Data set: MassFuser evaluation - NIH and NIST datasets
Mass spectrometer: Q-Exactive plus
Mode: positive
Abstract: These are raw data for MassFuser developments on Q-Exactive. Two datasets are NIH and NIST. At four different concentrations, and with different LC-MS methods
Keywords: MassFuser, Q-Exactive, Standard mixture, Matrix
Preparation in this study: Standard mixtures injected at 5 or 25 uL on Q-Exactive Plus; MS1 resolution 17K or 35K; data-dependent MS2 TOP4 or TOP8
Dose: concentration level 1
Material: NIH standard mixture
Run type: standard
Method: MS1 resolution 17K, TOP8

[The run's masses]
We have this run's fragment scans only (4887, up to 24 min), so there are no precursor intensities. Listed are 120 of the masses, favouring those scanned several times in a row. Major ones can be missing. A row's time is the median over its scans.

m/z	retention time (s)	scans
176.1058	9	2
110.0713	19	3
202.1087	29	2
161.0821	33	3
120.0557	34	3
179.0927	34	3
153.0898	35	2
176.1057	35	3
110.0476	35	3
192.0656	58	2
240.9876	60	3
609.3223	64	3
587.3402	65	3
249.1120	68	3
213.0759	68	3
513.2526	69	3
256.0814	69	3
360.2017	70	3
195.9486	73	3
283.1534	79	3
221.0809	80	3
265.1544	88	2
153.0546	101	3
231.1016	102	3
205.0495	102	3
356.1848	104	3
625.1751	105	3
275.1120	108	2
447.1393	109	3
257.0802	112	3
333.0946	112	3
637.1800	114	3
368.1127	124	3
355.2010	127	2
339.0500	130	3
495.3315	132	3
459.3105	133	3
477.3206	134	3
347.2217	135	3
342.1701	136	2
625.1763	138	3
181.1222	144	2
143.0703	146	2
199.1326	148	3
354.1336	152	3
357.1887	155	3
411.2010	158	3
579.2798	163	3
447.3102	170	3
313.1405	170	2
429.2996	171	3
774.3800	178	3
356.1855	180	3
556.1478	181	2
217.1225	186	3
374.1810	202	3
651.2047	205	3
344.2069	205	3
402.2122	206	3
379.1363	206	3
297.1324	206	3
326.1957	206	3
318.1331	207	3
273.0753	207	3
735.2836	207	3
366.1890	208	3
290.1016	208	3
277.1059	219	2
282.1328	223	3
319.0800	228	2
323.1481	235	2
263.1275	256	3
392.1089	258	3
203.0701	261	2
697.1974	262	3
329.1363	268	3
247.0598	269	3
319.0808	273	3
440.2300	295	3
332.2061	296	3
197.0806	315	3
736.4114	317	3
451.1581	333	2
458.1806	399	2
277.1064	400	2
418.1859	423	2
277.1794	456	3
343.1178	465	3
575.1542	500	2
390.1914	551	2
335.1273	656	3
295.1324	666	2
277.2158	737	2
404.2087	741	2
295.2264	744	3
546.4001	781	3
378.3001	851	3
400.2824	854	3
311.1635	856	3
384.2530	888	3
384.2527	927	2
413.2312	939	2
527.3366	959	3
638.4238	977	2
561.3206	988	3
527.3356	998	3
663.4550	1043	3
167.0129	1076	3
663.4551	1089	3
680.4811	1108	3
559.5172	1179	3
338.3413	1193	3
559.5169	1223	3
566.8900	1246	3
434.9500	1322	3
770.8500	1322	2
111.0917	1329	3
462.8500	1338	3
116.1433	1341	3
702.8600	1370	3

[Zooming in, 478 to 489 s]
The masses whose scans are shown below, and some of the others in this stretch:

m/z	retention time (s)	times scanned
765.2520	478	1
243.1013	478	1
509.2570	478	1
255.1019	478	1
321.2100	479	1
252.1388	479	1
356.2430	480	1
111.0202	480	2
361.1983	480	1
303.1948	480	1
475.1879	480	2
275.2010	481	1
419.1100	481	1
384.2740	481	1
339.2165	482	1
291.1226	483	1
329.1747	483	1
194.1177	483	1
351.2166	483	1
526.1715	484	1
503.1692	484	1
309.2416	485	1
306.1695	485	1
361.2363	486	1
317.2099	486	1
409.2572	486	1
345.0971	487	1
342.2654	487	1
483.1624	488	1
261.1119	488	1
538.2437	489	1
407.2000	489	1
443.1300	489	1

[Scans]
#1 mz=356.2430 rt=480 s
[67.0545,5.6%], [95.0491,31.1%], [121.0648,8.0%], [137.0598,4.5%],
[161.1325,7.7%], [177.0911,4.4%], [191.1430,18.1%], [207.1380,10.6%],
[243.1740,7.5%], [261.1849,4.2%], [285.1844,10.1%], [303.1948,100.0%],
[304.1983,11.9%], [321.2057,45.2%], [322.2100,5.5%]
Ion C19H34NO5+, likely [M+NH4]+ of C19H30O5; structure open.
Peak assignments: 67.0545: C5H7+ | 95.0491: C6H7O+ | 121.0648: C8H9O+ | 137.0598: C8H9O2+ | 161.1325: C12H17+ loss of C7H17NO5 | 177.0911: C11H13O2+ | 191.1430: C13H19O+ loss of C6H15NO4 | 207.1380: C13H19O2+ loss of C6H15NO3 | 243.1740: C17H23O+ | 261.1849: C17H25O2+ | 285.1844: C19H25O2+ | 303.1948: C19H27O3+ loss of 2 H2O + NH3 | 321.2057: C19H29O4+ loss of H2O + NH3

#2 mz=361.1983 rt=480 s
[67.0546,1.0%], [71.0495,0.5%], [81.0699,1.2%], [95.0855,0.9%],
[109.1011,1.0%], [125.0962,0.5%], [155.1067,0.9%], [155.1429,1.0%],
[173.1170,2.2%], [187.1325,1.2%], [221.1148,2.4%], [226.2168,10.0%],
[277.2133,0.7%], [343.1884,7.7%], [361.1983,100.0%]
Elutes with scan 1, and together they fit one molecule, C19H30O5, as [M+NH4]+ there and [M+Na]+ here. That would make the ion C19H30NaO5+.
Peak assignments: 67.0546: C5H7+ | 71.0495: C4H7O+ | 81.0699: C6H9+ | 95.0855: C7H11+ | 109.1011: C8H13+ | 125.0962: C8H13O+ | 155.1067: C9H15O2+ | 155.1429: C10H19O+ | 173.1170: C9H17O3+ loss of C10H13NaO2 | 187.1325: C10H19O3+ loss of C9H11NaO2 | 221.1148: C11H18NaO3+ loss of C8H12O2 | 277.2133: C16H30NaO2+ loss of C3O3 | 343.1884: C19H28NaO4+ loss of H2O | 361.1983: C19H30NaO5+ precursor

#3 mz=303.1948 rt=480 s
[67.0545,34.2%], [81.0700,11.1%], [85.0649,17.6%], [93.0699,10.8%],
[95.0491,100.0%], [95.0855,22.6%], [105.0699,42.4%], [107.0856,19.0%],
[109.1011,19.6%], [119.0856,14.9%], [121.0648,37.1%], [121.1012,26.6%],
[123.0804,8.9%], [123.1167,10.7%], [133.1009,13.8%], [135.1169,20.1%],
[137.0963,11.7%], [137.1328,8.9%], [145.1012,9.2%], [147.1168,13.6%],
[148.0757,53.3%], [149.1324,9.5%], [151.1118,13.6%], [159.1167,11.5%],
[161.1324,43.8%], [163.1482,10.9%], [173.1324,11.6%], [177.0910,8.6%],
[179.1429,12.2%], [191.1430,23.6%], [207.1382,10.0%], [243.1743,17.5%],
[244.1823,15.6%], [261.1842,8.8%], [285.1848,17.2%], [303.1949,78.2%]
Appears at about the same time as scan 1, and together they fit one molecule, C19H30O5, as [M+NH4]+ there and [M+H-2H2O]+ here. The ion is then C19H27O3+.
Peak assignments: 67.0545: C5H7+ | 81.0700: C6H9+ | 85.0649: C5H9O+ | 93.0699: C7H9+ | 95.0491: C6H7O+ | 95.0855: C7H11+ | 105.0699: C8H9+ loss of C11H18O3 | 107.0856: C8H11+ loss of C11H16O3 | 109.1011: C8H13+ loss of C11H14O3 | 119.0856: C9H11+ loss of C10H16O3 | 121.0648: C8H9O+ loss of C11H18O2 | 121.1012: C9H13+ loss of C10H14O3 | 123.0804: C8H11O+ loss of C11H16O2 | 123.1167: C9H15+ loss of C10H12O3 | 133.1009: C10H13+ loss of C9H14O3 | 135.1169: C10H15+ loss of C9H12O3 | 137.0963: C9H13O+ loss of C10H14O2 | 137.1328: C10H17+ loss of C9H10O3 | 145.1012: C11H13+ loss of C8H14O3 | 147.1168: C11H15+ loss of C8H12O3 | 149.1324: C11H17+ loss of C8H10O3 | 151.1118: C10H15O+ loss of C9H12O2 | 159.1167: C12H15+ loss of C7H12O3 | 161.1324: C12H17+ loss of C7H10O3 | 163.1482: C12H19+ loss of C7H8O3 | 173.1324: C13H17+ loss of C6H10O3 | 177.0910: C11H13O2+ loss of C8H14O | 179.1429: C12H19O+ loss of C7H8O2 | 191.1430: C13H19O+ loss of C6H8O2 | 207.1382: C13H19O2+ loss of C6H8O | 243.1743: C17H23O+ loss of C2H4O2 | 244.1823: C17H24O+• | 261.1842: C17H25O2+ loss of C2H2O | 285.1848: C19H25O2+ loss of H2O | 303.1949: C19H27O3+ precursor

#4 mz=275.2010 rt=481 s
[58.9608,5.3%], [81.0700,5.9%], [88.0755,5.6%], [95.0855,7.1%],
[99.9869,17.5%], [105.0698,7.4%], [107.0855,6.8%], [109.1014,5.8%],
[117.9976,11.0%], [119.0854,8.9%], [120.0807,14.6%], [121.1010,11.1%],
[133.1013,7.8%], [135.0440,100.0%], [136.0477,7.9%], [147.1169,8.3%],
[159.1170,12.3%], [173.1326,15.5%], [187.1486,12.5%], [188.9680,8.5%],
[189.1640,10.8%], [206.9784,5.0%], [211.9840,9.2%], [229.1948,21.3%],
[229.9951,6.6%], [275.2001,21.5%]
Precursor loses CH2O2 to 229.1948. Formula candidates: C18H27O2+, score 0.84. If C18H27O2+: assigned product ions: 229.1948 C17H25+, 189.1640 C14H21+, 187.1486 C14H19+, 173.1326 C13H17+, 159.1170 C12H15+, 147.1169 C11H15+, 135.0440 C8H7O2+, 133.1013 C10H13+, 121.1010 C9H13+, 119.0854 C9H11+, 109.1014 C8H13+, 107.0855 C8H11+, 105.0698 C8H9+, 95.0855 C7H11+, 81.0700 C6H9+. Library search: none.

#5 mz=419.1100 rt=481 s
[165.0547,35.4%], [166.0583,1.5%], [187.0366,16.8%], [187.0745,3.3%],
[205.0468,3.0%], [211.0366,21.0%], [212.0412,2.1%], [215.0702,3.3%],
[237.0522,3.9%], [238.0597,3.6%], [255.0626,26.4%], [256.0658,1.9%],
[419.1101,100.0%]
The ion is C22H20NaO7+. Likely class: Azaphilones.
Peak assignments: 165.0547: C9H9O3+ | 187.0366: C9H8NaO3+ | 187.0745: C12H11O2+ | 205.0468: C9H10NaO4+ | 211.0366: C11H8NaO3+ | 215.0702: C13H11O3+ | 237.0522: C13H10NaO3+ loss of C9H10O4 | 238.0597: C13H11NaO3+• | 255.0626: C13H12NaO4+ loss of C9H8O3 | 419.1101: C22H20NaO7+ precursor

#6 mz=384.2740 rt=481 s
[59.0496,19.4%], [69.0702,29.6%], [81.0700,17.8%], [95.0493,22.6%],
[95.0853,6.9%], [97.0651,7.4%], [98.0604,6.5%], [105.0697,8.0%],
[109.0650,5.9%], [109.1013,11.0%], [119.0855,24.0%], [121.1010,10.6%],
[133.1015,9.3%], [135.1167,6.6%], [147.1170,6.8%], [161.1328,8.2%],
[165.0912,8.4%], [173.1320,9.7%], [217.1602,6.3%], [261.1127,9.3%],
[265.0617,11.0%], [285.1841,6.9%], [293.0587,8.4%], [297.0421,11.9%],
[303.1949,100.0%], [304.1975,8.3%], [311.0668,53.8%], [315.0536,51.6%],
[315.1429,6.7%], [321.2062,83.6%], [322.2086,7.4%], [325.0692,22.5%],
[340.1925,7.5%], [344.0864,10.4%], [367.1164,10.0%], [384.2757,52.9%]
The ion is C21H38NO5+. Likely class: Prenol lipids.
Peak assignments: 59.0496: C3H7O+ | 69.0702: C5H9+ | 81.0700: C6H9+ | 95.0493: C6H7O+ | 95.0853: C7H11+ | 97.0651: C6H9O+ | 98.0604: C5H8NO+ | 105.0697: C8H9+ | 109.0650: C7H9O+ | 109.1013: C8H13+ | 119.0855: C9H11+ | 121.1010: C9H13+ | 133.1015: C10H13+ | 135.1167: C10H15+ | 147.1170: C11H15+ | 161.1328: C12H17+ | 165.0912: C10H13O2+ | 173.1320: C13H17+ | 285.1841: C19H25O2+ | 303.1949: C19H27O3+ | 321.2062: C19H29O4+ | 384.2757: C21H38NO5+ precursor

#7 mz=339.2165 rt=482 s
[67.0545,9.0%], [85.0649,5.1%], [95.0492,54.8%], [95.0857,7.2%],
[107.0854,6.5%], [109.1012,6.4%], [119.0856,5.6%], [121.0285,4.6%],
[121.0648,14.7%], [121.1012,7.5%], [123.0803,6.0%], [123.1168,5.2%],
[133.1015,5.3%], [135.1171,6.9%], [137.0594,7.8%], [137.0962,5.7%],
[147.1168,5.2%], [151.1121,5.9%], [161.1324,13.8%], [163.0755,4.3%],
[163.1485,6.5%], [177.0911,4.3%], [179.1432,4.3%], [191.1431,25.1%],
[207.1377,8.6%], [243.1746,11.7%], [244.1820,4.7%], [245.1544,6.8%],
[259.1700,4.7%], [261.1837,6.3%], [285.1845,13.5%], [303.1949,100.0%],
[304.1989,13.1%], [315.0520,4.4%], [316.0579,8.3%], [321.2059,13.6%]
Appears at about the same time as scan 1, and the two masses fit one molecule, C19H30O5, as [M+NH4]+ there and [M+H]+ here. The ion is then C19H31O5+.
Peak assignments: 67.0545: C5H7+ | 85.0649: C5H9O+ | 95.0492: C6H7O+ | 95.0857: C7H11+ | 107.0854: C8H11+ | 109.1012: C8H13+ | 119.0856: C9H11+ | 121.0285: C7H5O2+ | 121.0648: C8H9O+ | 121.1012: C9H13+ | 123.0803: C8H11O+ | 123.1168: C9H15+ | 133.1015: C10H13+ | 135.1171: C10H15+ | 137.0594: C8H9O2+ | 137.0962: C9H13O+ | 147.1168: C11H15+ loss of C8H16O5 | 151.1121: C10H15O+ loss of C9H16O4 | 161.1324: C12H17+ loss of C7H14O5 | 163.0755: C10H11O2+ loss of C9H20O3 | 163.1485: C12H19+ loss of C7H12O5 | 177.0911: C11H13O2+ loss of C8H18O3 | 179.1432: C12H19O+ loss of C7H12O4 | 191.1431: C13H19O+ loss of C6H12O4 | 207.1377: C13H19O2+ loss of C6H12O3 | 243.1746: C17H23O+ | 245.1544: C16H21O2+ | 259.1700: C17H23O2+ | 261.1837: C17H25O2+ loss of C2H6O3 | 285.1845: C19H25O2+ loss of 3 H2O | 303.1949: C19H27O3+ loss of 2 H2O | 321.2059: C19H29O4+ loss of H2O

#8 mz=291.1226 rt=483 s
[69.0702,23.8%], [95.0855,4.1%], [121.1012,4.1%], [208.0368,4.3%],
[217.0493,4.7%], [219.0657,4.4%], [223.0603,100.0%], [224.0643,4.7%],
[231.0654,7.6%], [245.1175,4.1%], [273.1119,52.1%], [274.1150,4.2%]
Ion C16H19O5+, likely [M+H]+ of C16H18O5; structure open.
Peak assignments: 69.0702: C5H9+ | 95.0855: C7H11+ loss of C9H8O5 | 121.1012: C9H13+ loss of C7H6O5 | 217.0493: C12H9O4+ loss of C4H10O | 219.0657: C12H11O4+ loss of C4H8O | 223.0603: C11H11O5+ loss of C5H8 | 231.0654: C13H11O4+ loss of C3H8O | 245.1175: C15H17O3+ loss of CH2O2 | 273.1119: C16H17O4+ loss of H2O

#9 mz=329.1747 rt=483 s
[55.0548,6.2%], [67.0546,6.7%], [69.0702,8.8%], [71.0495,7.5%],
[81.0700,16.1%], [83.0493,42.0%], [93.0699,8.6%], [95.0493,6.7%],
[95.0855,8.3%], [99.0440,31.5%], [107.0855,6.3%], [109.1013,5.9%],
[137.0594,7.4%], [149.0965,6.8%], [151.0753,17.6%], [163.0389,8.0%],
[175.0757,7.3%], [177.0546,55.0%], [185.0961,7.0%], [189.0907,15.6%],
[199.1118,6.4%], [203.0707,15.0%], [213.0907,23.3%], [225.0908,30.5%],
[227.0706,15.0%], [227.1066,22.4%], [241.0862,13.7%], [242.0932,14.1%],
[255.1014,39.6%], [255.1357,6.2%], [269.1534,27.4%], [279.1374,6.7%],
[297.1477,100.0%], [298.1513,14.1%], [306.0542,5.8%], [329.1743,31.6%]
The ion is C20H25O4+.
Peak assignments: 55.0548: C4H7+ | 67.0546: C5H7+ | 69.0702: C5H9+ | 71.0495: C4H7O+ | 81.0700: C6H9+ | 83.0493: C5H7O+ | 93.0699: C7H9+ | 95.0493: C6H7O+ | 95.0855: C7H11+ | 99.0440: C5H7O2+ | 107.0855: C8H11+ | 109.1013: C8H13+ | 137.0594: C8H9O2+ loss of C12H16O2 | 149.0965: C10H13O+ loss of C10H12O3 | 151.0753: C9H11O2+ loss of C11H14O2 | 163.0389: C9H7O3+ loss of C11H18O | 175.0757: C11H11O2+ loss of C9H14O2 | 177.0546: C10H9O3+ loss of C10H16O | 185.0961: C13H13O+ loss of C7H12O3 | 189.0907: C12H13O2+ loss of C8H12O2 | 199.1118: C14H15O+ loss of C6H10O3 | 203.0707: C12H11O3+ loss of C8H14O | 213.0907: C14H13O2+ loss of C6H12O2 | 225.0908: C15H13O2+ loss of C5H12O2 | 227.0706: C14H11O3+ loss of C6H14O | 227.1066: C15H15O2+ loss of C5H10O2 | 241.0862: C15H13O3+ loss of C5H12O | 242.0932: C15H14O3+• | 255.1014: C16H15O3+ loss of C4H10O | 269.1534: C18H21O2+ loss of C2H4O2 | 279.1374: C19H19O2+ | 297.1477: C19H21O3+ loss of CH4O | 329.1743: C20H25O4+ precursor
Chance of each structure for C20H24O4 [M+H]+: C=C(C)C1CCC#CC(O)CC(C)=Cc2cc(C(=O)OC)c(o2)C1 8% | C=Cc1cc(O)c2c(c1C(=O)OC)OC(C)(C)C1CCC(C)=CC21 7% | COC(=O)C=Cc1cc(O)c2c(c1)OC(C)(C)C1CCC(C)=CC21 6% | none of these 79%

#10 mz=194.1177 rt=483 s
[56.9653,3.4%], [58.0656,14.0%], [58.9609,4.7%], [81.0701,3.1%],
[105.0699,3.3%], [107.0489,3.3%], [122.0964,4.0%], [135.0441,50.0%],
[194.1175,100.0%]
The ion is C11H16NO2+.
Peak assignments: 58.0656: C3H8N+ loss of C8H8O2 | 81.0701: C6H9+ loss of C5H7NO2 | 105.0699: C8H9+ loss of C3H7NO2 | 107.0489: C7H7O+ loss of C4H9NO | 122.0964: C8H12N+ loss of C3H4O2 | 135.0441: C8H7O2+ loss of C3H9N | 194.1175: C11H16NO2+ precursor

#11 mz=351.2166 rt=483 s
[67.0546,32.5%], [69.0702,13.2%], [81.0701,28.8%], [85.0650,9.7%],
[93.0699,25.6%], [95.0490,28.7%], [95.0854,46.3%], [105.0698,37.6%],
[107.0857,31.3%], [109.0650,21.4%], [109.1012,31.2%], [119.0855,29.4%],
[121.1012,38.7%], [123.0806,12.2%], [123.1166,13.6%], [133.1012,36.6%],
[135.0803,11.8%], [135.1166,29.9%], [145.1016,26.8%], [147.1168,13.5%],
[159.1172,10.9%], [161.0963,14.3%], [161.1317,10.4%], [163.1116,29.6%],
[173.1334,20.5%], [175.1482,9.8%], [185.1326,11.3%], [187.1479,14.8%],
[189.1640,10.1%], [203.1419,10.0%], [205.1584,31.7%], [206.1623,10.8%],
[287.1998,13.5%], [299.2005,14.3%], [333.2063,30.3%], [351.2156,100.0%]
Tentative composition C18H32NaO5+.
Peak assignments: 67.0546: C5H7+ | 69.0702: C5H9+ | 81.0701: C6H9+ | 85.0650: C5H9O+ | 93.0699: C7H9+ | 95.0490: C6H7O+ | 95.0854: C7H11+ | 105.0698: C8H9+ | 107.0857: C8H11+ | 109.0650: C7H9O+ | 109.1012: C8H13+ | 119.0855: C9H11+ | 121.1012: C9H13+ | 123.0806: C8H11O+ | 123.1166: C9H15+ | 133.1012: C10H13+ | 135.0803: C9H11O+ | 135.1166: C10H15+ | 145.1016: C11H13+ | 147.1168: C11H15+ | 159.1172: C12H15+ | 161.0963: C11H13O+ | 161.1317: C12H17+ | 163.1116: C11H15O+ | 173.1334: C13H17+ | 175.1482: C13H19+ | 185.1326: C14H17+ | 187.1479: C14H19+ | 189.1640: C14H21+ | 205.1584: C14H21O+ | 287.1998: C17H28NaO2+ loss of CH2O2 + H2O | 351.2156: C18H32NaO5+ precursor

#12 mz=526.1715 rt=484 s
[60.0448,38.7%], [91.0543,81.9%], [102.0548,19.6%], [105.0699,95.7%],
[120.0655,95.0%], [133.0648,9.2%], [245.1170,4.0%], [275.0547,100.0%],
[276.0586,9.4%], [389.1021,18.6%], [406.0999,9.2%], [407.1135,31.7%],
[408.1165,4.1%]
Small ions: 120.0655 C4H10NO3+, 105.0699 C8H9+, 102.0548 C4H8NO2+, 91.0543 C7H7+, 60.0448 C2H6NO+. Formula: undetermined. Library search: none.

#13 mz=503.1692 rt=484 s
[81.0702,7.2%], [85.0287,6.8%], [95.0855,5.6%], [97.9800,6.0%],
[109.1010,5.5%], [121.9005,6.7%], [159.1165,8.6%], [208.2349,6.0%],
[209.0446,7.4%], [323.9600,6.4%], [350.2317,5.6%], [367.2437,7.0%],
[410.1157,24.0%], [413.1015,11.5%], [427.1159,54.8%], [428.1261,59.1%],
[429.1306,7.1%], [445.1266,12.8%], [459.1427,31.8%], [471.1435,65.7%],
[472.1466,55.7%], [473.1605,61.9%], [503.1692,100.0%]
Precursor loses CH2O to 473.1605, CH4O to 471.1435. Formula candidates: C29H27O8+, score 0.53. The first would be C29H26O8 as [M+H]+. If C29H27O8+: fragment formulas: 473.1605 C28H25O7+, 471.1435 C28H23O7+, 459.1427 C27H23O7+, 445.1266 C26H21O7+, 427.1159 C26H19O6+, 413.1015 C25H17O6+, 209.0446 C10H9O5+, 159.1165 C12H15+, 109.1010 C8H13+, 95.0855 C7H11+, 85.0287 C4H5O2+, 81.0702 C6H9+. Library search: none.

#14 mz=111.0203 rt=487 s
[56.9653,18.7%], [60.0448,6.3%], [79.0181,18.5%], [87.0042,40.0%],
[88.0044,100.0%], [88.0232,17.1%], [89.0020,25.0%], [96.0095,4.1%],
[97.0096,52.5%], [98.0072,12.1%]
Formula: undetermined. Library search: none.

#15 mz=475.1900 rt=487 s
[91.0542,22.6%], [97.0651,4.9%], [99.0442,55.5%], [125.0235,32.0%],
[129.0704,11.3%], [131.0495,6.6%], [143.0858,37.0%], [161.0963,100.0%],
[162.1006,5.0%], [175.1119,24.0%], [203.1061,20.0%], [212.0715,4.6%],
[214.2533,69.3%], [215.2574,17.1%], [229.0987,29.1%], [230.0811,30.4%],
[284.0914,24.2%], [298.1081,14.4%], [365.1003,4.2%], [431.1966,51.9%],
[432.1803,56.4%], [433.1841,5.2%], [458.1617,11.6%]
Small ions: 143.0858 C11H11+, 129.0704 C10H9+, 125.0235 C6H5O3+, 99.0442 C5H7O2+, 91.0542 C7H7+. Formula: undetermined. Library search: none.

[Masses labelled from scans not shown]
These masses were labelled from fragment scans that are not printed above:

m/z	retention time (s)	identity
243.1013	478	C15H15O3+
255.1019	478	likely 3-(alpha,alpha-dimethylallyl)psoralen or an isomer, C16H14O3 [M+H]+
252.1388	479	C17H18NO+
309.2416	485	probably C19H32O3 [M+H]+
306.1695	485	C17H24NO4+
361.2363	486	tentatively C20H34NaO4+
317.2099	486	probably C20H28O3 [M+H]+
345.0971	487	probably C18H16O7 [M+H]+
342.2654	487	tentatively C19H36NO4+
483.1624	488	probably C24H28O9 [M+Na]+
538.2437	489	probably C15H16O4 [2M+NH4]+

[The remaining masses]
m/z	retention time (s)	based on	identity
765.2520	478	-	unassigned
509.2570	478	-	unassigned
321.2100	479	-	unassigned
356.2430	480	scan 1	probably C19H30O5 [M+NH4]+
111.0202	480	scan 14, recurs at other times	unassigned (perhaps background, or a peak's tail)
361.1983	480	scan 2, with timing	probably [M+Na]+ of the molecule that gives 356.2430 (C19H30O5)
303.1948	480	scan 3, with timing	probably [M+H-2H2O]+ of the molecule that gives 356.2430 (C19H30O5)
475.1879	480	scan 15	unassigned
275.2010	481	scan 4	unassigned
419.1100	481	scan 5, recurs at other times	C22H20NaO7+ (perhaps background, or a peak's tail)
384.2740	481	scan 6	C21H38NO5+
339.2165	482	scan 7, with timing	probably [M+H]+ of the molecule that gives 356.2430 (C19H30O5)
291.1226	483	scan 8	probably C16H18O5 [M+H]+
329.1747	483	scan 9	C20H25O4+
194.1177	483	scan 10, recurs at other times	C11H16NO2+ (perhaps background, or a peak's tail)
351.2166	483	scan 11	tentatively C18H32NaO5+
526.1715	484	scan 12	unassigned
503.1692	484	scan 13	unassigned
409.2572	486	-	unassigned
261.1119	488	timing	probably [M+H]+ of the molecule that gives 538.2437 (C15H16O4)
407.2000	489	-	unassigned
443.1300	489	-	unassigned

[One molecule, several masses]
- At 480 s, 4 masses probably come from one molecule, C19H30O5: 356.2430 [M+NH4]+, 339.2165 [M+H]+, 361.1983 [M+Na]+ and 303.1948 [M+H-2H2O]+.
- At 489 s, 2 masses probably come from one molecule, C15H16O4: 538.2437 [2M+NH4]+ and 261.1119 [M+H]+.